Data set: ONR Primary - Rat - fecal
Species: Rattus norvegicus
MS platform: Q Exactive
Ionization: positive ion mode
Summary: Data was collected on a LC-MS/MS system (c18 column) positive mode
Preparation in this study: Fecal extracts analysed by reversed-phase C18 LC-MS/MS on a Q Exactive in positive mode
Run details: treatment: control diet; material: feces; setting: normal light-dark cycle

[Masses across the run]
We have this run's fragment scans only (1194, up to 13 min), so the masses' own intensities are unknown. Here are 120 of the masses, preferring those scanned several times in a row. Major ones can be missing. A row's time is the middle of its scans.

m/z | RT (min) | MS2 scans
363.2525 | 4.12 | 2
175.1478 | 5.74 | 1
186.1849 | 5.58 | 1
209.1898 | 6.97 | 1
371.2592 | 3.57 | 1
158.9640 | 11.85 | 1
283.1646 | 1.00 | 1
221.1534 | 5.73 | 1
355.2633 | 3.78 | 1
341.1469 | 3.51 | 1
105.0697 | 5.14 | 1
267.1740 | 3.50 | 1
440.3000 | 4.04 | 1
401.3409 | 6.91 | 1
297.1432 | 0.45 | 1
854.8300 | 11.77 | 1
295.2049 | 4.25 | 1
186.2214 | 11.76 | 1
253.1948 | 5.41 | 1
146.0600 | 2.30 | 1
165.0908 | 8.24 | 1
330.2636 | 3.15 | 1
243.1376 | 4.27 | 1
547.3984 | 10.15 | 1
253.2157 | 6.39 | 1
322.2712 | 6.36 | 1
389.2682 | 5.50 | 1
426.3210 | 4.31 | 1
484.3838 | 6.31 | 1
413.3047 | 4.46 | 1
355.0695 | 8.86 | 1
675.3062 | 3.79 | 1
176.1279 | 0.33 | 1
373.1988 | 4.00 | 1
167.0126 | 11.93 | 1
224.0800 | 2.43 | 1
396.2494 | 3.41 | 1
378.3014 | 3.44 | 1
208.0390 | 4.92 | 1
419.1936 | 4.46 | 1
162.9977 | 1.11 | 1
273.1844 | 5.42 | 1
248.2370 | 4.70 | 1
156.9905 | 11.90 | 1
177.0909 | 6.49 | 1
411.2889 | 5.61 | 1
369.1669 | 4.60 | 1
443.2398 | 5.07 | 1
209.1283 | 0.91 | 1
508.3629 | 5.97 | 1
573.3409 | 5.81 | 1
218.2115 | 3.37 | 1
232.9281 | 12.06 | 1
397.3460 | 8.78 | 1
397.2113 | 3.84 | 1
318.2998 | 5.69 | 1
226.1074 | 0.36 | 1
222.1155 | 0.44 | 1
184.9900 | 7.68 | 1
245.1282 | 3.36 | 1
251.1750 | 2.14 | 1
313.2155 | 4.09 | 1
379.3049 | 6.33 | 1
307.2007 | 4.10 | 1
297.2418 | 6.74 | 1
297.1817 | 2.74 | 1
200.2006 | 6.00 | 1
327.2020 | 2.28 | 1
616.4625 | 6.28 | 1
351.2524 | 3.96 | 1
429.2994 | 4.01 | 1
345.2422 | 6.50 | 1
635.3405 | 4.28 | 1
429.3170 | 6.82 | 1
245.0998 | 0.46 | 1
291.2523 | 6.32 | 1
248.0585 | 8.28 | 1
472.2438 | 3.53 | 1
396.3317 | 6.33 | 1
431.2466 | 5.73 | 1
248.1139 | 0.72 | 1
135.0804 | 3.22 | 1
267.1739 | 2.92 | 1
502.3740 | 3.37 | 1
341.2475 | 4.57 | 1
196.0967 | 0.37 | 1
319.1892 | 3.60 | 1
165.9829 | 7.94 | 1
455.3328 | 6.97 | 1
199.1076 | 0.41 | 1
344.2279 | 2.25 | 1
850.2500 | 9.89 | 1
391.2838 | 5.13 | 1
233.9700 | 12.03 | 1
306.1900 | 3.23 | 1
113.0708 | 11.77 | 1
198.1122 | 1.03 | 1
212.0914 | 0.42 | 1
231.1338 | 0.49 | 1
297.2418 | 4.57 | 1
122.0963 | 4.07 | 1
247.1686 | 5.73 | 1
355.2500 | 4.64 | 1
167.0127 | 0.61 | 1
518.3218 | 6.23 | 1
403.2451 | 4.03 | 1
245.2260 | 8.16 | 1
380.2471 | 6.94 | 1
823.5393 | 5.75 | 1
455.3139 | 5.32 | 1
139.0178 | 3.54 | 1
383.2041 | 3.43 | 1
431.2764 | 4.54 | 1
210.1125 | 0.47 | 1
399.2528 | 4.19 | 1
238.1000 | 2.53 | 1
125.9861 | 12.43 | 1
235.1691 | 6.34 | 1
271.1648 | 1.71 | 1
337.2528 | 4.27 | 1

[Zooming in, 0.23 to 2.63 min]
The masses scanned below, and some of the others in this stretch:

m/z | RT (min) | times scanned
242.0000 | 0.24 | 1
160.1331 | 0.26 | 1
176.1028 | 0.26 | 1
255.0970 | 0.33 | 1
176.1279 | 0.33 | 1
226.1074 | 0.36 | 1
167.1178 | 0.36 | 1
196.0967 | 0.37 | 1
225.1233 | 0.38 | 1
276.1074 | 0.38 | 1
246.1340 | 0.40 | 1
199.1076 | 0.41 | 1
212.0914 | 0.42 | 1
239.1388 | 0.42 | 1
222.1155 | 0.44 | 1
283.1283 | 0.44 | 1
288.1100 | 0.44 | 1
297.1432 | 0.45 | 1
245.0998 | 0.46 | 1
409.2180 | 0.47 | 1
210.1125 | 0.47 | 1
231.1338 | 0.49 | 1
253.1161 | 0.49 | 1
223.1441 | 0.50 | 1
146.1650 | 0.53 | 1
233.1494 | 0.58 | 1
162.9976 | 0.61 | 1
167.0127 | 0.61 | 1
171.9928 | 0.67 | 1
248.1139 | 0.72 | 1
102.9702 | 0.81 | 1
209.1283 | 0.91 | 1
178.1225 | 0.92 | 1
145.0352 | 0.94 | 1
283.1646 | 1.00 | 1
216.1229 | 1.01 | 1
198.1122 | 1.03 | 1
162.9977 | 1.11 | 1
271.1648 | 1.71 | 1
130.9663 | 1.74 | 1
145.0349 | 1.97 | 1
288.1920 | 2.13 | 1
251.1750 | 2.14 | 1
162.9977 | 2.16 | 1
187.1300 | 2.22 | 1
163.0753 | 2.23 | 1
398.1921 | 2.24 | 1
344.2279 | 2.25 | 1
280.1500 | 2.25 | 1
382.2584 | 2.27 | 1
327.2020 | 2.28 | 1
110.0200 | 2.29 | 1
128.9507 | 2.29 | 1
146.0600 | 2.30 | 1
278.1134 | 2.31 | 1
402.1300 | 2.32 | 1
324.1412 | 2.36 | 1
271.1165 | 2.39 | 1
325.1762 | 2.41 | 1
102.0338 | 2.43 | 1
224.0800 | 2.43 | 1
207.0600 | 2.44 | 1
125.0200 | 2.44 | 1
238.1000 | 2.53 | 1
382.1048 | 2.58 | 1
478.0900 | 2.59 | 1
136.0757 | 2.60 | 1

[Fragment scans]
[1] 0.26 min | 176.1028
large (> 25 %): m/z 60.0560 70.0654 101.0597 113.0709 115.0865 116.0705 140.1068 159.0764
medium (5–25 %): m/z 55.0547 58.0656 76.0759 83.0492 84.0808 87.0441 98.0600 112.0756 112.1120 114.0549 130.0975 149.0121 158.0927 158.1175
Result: [M+H]+ of C6H13N3O3, probably Citrulline, NC(=O)NCCCC(N)C(=O)O.
Peak formulas, by exact mass:
- m/z 55.0547 C4H7+
- m/z 58.0656 C3H8N+
- m/z 70.0654 C4H8N+
- m/z 76.0759 C3H10NO+
- m/z 83.0492 C5H7O+
- m/z 84.0808 C5H10N+
- m/z 87.0441 C4H7O2+
- m/z 98.0600 C5H8NO+
- m/z 101.0597 C5H9O2+
- m/z 113.0709 C5H9N2O+
- m/z 114.0549 C5H8NO2+
- m/z 115.0865 C5H11N2O+
- m/z 116.0705 C5H10NO2+ (piece *CCCC(N)C(=O)O)
- m/z 130.0975 C5H12N3O+
- m/z 158.0927 C6H12N3O2+
- m/z 159.0764 C6H11N2O3+
Ranked candidates for C6H13N3O3 [M+H]+:
- Citrulline, NC(=O)NCCCC(N)C(=O)O: 88%
- not listed: 12%

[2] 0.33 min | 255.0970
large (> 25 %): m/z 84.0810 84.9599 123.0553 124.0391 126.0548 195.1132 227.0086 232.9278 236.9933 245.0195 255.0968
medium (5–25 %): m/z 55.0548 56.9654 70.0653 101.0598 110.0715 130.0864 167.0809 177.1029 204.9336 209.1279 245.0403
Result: Ion formula probably C11H15N2O5+.

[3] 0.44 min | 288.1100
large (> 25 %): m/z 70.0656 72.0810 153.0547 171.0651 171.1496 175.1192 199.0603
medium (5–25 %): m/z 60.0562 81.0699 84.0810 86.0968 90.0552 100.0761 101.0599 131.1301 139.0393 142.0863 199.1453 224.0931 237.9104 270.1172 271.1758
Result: Precursor loses CH2O2 + H2O to 224.0931. Fragments with one fitting formula: 171.1496 C9H19N2O+, 153.0547 C8H9O3+, 142.0863 C7H12NO2+, 139.0393 C7H7O3+, 101.0599 C5H9O2+, 100.0761 C5H10NO+, 90.0552 C3H8NO2+, 86.0968 C5H12N+, 84.0810 C5H10N+, 81.0699 C6H9+, 72.0810 C4H10N+, 70.0656 C4H8N+. Possible markers: 86.0968 (leucine or isoleucine immonium), 70.0656 (proline immonium).

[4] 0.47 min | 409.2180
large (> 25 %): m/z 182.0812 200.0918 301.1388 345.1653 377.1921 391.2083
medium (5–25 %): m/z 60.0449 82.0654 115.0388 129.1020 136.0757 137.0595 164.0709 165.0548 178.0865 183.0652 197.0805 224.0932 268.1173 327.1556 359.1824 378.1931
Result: Tentative formulas, best first: C17H33N2O9+ 0.80; C18H29N6O5+ 0.12. If right, neutral C17H32N2O9, [M+H]+. Assuming C17H33N2O9+: fragments: 391.2083 C17H31N2O8+, 377.1921 C16H29N2O8+, 359.1824 C16H27N2O7+, 345.1653 C15H25N2O7+, 327.1556 C15H23N2O6+, 200.0918 C9H14NO4+, 197.0805 C10H13O4+, 183.0652 C9H11O4+, 182.0812 C9H12NO3+, 178.0865 C10H12NO2+, 165.0548 C9H9O3+, 164.0709 C9H10NO2+, 137.0595 C8H9O2+, 136.0757 C8H10NO+, 129.1020 C6H13N2O+, 115.0388 C5H7O3+, 82.0654 C5H8N+, 60.0449 C2H6NO+. Precursor loses H2O to 391.2083, CH4O to 377.1921.

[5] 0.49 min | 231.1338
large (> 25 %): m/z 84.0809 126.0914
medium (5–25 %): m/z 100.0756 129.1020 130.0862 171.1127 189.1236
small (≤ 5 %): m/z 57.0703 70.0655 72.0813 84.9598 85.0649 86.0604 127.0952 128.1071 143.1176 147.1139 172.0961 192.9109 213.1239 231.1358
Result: [M+H]+ of C10H18N2O4, probably N,N'-Diacetyl-lysine, CC(=O)NCCCCC(NC(C)=O)C(=O)O. Class: Carboxylic acids and derivatives.
Peak formulas, by exact mass:
- m/z 84.0809 C5H10N+
- m/z 100.0756 C5H10NO+ (piece *CCCNC(C)=O)
- m/z 126.0914 C7H12NO+
- m/z 129.1020 C6H13N2O+
- m/z 130.0862 C6H12NO2+
- m/z 171.1127 C8H15N2O2+
- m/z 189.1236 C8H17N2O3+
- m/z 231.1358 C10H19N2O4+ (precursor)
Ranked candidates for C10H18N2O4 [M+H]+:
- N,N'-Diacetyl-lysine, CC(=O)NCCCCC(NC(C)=O)C(=O)O: 75%
- not listed: 25%

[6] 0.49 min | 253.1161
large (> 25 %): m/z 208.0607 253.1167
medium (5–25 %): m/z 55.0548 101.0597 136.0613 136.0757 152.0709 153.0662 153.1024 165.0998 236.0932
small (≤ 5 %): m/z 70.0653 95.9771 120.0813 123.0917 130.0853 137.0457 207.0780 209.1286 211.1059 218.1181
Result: Elutes with scan 5, and the two masses fit one molecule, C10H18N2O4, as [M+H]+ there and [M+Na]+ here. So this ion is probably C10H18N2NaO4+.
Peak formulas, by exact mass:
- m/z 55.0548 C4H7+
- m/z 70.0653 C4H8N+
- m/z 101.0597 C5H9O2+
- m/z 120.0813 C8H10N+
- m/z 123.0917 C7H11N2+
- m/z 130.0853 C6H12NO2+
- m/z 136.0613 C4H10NO4+
- m/z 136.0757 C8H10NO+
- m/z 152.0709 C8H10NO2+
- m/z 153.0662 C7H9N2O2+
- m/z 153.1024 C8H13N2O+
- m/z 165.0998 C7H14N2NaO+
- m/z 211.1059 C8H16N2NaO3+
- m/z 253.1167 C10H18N2NaO4+ (precursor)

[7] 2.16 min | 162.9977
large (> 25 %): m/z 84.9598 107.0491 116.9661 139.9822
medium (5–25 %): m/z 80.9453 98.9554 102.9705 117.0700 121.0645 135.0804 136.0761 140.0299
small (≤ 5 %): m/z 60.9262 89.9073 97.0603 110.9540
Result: Likely inorganic or metal-containing ion.

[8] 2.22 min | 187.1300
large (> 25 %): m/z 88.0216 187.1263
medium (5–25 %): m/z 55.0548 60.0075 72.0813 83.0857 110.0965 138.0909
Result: Fragments with one fitting formula: 110.0965 C7H12N+.

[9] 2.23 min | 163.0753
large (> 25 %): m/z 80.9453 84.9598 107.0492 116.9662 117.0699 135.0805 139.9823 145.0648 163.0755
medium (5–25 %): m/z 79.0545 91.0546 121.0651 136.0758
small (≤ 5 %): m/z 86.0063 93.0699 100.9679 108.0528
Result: Composition C10H11O2+; not identified further.

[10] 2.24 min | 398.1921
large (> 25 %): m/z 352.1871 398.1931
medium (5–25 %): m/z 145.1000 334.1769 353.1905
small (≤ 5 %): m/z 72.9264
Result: Tentative formulas, best first: C18H28N3O7+ 0.46. Precursor loses CH2O2 to 352.1871, CH2O2 + H2O to 334.1769.

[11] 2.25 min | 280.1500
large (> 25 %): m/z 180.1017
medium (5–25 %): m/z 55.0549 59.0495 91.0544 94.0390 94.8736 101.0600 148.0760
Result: Fragments with one fitting formula: 101.0600 C5H9O2+, 91.0544 C7H7+, 59.0495 C3H7O+, 55.0549 C4H7+.

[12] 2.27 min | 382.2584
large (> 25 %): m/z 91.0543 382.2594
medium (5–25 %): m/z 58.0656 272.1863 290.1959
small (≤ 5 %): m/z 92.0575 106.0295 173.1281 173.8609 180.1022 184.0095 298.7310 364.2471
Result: Ion formula probably C21H36NO5+. A better scan would help confirm this.
Peak formulas, by exact mass:
- m/z 58.0656 C3H8N+
- m/z 91.0543 C7H7+
- m/z 180.1022 C10H14NO2+
- m/z 272.1863 C14H26NO4+
- m/z 290.1959 C14H28NO5+
- m/z 364.2471 C21H34NO4+
- m/z 382.2594 C21H36NO5+ (precursor)

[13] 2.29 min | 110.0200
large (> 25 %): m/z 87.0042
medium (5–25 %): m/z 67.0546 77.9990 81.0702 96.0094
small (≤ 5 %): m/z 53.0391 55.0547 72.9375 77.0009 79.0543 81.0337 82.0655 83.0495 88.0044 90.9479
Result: Likely inorganic or metal-containing ion. A better scan would help confirm this.

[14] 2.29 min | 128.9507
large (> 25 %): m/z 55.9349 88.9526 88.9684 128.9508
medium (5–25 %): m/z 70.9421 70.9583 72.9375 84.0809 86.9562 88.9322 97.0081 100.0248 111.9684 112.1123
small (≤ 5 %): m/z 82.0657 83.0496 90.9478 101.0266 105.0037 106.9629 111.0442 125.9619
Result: Likely inorganic or metal-containing ion.

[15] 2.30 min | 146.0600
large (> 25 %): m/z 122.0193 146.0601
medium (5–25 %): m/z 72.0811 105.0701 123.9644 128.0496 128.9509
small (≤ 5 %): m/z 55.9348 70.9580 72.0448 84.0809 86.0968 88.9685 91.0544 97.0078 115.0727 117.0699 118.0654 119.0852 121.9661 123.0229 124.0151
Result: Ion formula probably C9H8NO+.

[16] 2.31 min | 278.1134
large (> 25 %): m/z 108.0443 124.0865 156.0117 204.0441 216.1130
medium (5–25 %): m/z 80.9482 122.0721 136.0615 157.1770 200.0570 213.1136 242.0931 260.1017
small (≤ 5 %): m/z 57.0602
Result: Composition C13H16N3O4+; not identified further. A better scan would help confirm this.
Peak formulas, by exact mass:
- m/z 108.0443 C6H6NO+
- m/z 122.0721 C6H8N3+
- m/z 124.0865 C6H10N3+
- m/z 216.1130 C12H14N3O+
- m/z 242.0931 C13H12N3O2+

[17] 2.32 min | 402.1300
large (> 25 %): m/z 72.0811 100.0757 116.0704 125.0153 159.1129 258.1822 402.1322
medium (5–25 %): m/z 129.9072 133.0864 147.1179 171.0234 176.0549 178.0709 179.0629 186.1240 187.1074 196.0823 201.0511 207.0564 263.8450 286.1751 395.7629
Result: Fragments with one fitting formula: 159.1129 C7H15N2O2+, 133.0864 C6H13O3+, 116.0704 C5H10NO2+, 100.0757 C5H10NO+, 72.0811 C4H10N+.

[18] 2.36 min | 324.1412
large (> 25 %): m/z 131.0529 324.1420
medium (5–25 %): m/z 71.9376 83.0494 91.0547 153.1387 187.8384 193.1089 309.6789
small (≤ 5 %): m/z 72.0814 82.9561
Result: Fragments with one fitting formula: 153.1387 C9H17N2+, 91.0547 C7H7+, 83.0494 C5H7O+, 72.0814 C4H10N+. Possible markers: 91.0547 (benzyl or tropylium).

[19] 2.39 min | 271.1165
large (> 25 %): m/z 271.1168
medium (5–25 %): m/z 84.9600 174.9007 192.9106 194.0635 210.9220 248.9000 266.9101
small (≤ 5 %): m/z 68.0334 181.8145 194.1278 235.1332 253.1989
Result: Likely inorganic or metal-containing ion.

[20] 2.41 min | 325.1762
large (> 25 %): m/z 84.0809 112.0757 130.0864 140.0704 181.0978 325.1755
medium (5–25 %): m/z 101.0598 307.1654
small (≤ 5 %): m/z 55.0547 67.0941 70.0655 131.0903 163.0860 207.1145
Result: Ion formula probably C16H25N2O5+.
Peak formulas, by exact mass:
- m/z 84.0809 C5H10N+
- m/z 101.0598 C5H9O2+
- m/z 112.0757 C6H10NO+
- m/z 130.0864 C6H12NO2+
- m/z 140.0704 C7H10NO2+
- m/z 181.0978 C9H13N2O2+
- m/z 307.1654 C16H23N2O4+
- m/z 325.1755 C16H25N2O5+ (precursor)

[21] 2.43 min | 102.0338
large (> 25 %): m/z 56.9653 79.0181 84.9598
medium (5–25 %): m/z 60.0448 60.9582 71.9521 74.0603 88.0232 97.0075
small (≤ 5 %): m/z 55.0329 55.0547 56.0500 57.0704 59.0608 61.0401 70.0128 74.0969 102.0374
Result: Unassigned.

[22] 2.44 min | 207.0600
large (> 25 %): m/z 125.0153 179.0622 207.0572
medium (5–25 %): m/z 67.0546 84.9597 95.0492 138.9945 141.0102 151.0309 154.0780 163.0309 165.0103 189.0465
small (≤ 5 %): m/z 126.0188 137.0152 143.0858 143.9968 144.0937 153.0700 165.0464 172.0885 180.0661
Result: Fragments with one fitting formula: 95.0492 C6H7O+, 67.0546 C5H7+.

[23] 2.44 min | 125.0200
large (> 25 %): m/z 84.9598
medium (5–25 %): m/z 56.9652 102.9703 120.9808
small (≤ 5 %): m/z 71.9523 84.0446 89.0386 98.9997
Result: Likely inorganic or metal-containing ion.

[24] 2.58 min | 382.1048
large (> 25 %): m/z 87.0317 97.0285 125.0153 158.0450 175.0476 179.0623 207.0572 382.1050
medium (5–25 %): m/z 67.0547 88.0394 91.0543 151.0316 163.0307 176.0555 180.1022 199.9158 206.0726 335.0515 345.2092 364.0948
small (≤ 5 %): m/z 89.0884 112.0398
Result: Ion formula probably C18H21ClNO6+.
Peak formulas, by exact mass:
- m/z 67.0547 C5H7+
- m/z 88.0394 C3H6NO2+
- m/z 91.0543 C7H7+
- m/z 97.0285 C5H5O2+
- m/z 112.0398 C5H6NO2+
- m/z 125.0153 C7H6Cl+
- m/z 151.0316 C9H8Cl+
- m/z 158.0450 C6H8NO4+
- m/z 163.0307 C10H8Cl+
- m/z 176.0555 C6H10NO5+
- m/z 179.0623 C11H12Cl+
- m/z 180.1022 C10H14NO2+
- m/z 206.0726 C12H13ClN+
- m/z 207.0572 C12H12ClO+
- m/z 364.0948 C18H19ClNO5+
- m/z 382.1050 C18H21ClNO6+ (precursor)

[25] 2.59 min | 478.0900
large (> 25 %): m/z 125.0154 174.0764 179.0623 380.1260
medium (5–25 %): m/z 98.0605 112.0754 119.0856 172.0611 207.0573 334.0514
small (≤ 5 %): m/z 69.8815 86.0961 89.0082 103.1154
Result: Fragments with one fitting formula: 174.0764 C7H12NO4+, 119.0856 C9H11+, 112.0754 C6H10NO+, 98.0605 C5H8NO+.

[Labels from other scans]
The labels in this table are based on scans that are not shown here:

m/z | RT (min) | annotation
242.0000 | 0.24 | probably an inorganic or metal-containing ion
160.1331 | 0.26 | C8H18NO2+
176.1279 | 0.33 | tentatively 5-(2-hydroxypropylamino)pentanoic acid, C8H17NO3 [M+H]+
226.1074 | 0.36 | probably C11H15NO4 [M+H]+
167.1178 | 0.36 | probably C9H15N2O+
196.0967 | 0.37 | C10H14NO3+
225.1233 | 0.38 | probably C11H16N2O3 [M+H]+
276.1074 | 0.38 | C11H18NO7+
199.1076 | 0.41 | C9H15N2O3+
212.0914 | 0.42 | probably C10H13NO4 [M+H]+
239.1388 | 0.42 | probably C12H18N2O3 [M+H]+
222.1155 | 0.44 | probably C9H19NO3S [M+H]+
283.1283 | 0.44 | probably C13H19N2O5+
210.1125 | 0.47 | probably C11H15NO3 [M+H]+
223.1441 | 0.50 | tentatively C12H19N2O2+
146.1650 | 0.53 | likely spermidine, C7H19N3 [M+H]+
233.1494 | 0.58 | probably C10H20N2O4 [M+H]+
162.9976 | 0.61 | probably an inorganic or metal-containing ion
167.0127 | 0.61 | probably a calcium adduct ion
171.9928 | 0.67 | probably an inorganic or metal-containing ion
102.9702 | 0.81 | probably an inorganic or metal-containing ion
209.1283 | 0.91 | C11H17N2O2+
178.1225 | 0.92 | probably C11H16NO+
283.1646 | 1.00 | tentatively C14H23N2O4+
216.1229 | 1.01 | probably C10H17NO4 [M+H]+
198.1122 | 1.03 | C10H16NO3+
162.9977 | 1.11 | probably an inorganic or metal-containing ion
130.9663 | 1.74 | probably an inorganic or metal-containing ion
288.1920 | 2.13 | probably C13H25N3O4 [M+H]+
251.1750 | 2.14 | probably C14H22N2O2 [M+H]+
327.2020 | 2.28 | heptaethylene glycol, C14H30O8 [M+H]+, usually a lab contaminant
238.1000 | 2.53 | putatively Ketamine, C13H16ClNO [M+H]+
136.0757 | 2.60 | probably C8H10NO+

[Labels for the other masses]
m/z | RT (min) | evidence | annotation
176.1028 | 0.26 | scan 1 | likely Citrulline, C6H13N3O3 [M+H]+
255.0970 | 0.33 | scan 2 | tentatively C11H15N2O5+
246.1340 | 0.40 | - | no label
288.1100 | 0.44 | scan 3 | no label
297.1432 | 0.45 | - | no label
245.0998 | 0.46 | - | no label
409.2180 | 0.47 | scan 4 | no label
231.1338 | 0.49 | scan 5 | likely N,N'-Diacetyl-lysine, C10H18N2O4 [M+H]+
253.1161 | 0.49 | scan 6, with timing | probably [M+Na]+ of the molecule that gives 231.1338 (likely N,N'-Diacetyl-lysine)
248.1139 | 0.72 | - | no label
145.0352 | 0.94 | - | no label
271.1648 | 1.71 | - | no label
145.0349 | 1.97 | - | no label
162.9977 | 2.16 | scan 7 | probably an inorganic or metal-containing ion
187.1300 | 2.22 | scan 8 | no label
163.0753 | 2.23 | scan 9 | probably C10H11O2+
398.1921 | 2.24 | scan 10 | no label
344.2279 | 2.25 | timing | probably [M+NH4]+ of the molecule that gives 327.2020 (heptaethylene glycol), usually a lab contaminant
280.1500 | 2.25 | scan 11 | no label
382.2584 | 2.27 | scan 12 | tentatively C21H36NO5+
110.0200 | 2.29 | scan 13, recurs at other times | probably an inorganic or metal-containing ion (perhaps background, or a peak's tail)
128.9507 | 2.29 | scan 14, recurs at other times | probably an inorganic or metal-containing ion (perhaps background, or a peak's tail)
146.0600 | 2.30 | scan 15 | tentatively C9H8NO+
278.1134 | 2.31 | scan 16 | probably C13H16N3O4+
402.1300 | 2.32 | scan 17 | no label
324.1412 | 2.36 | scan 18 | no label
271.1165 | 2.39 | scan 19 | probably an inorganic or metal-containing ion
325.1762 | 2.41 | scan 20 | tentatively C16H25N2O5+
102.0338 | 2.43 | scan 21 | no label
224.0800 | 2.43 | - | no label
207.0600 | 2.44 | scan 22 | no label
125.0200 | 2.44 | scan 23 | probably an inorganic or metal-containing ion
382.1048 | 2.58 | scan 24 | tentatively C18H21ClNO6+
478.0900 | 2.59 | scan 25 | no label

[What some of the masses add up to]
- At 0.49 min, 2 masses probably come from one molecule, likely N,N'-Diacetyl-lysine (C10H18N2O4): 231.1338 [M+H]+ and 253.1161 [M+Na]+.
- At 2.28 min, 2 masses probably come from one molecule, heptaethylene glycol (C14H30O8), usually a lab contaminant: 327.2020 [M+H]+ and 344.2279 [M+NH4]+.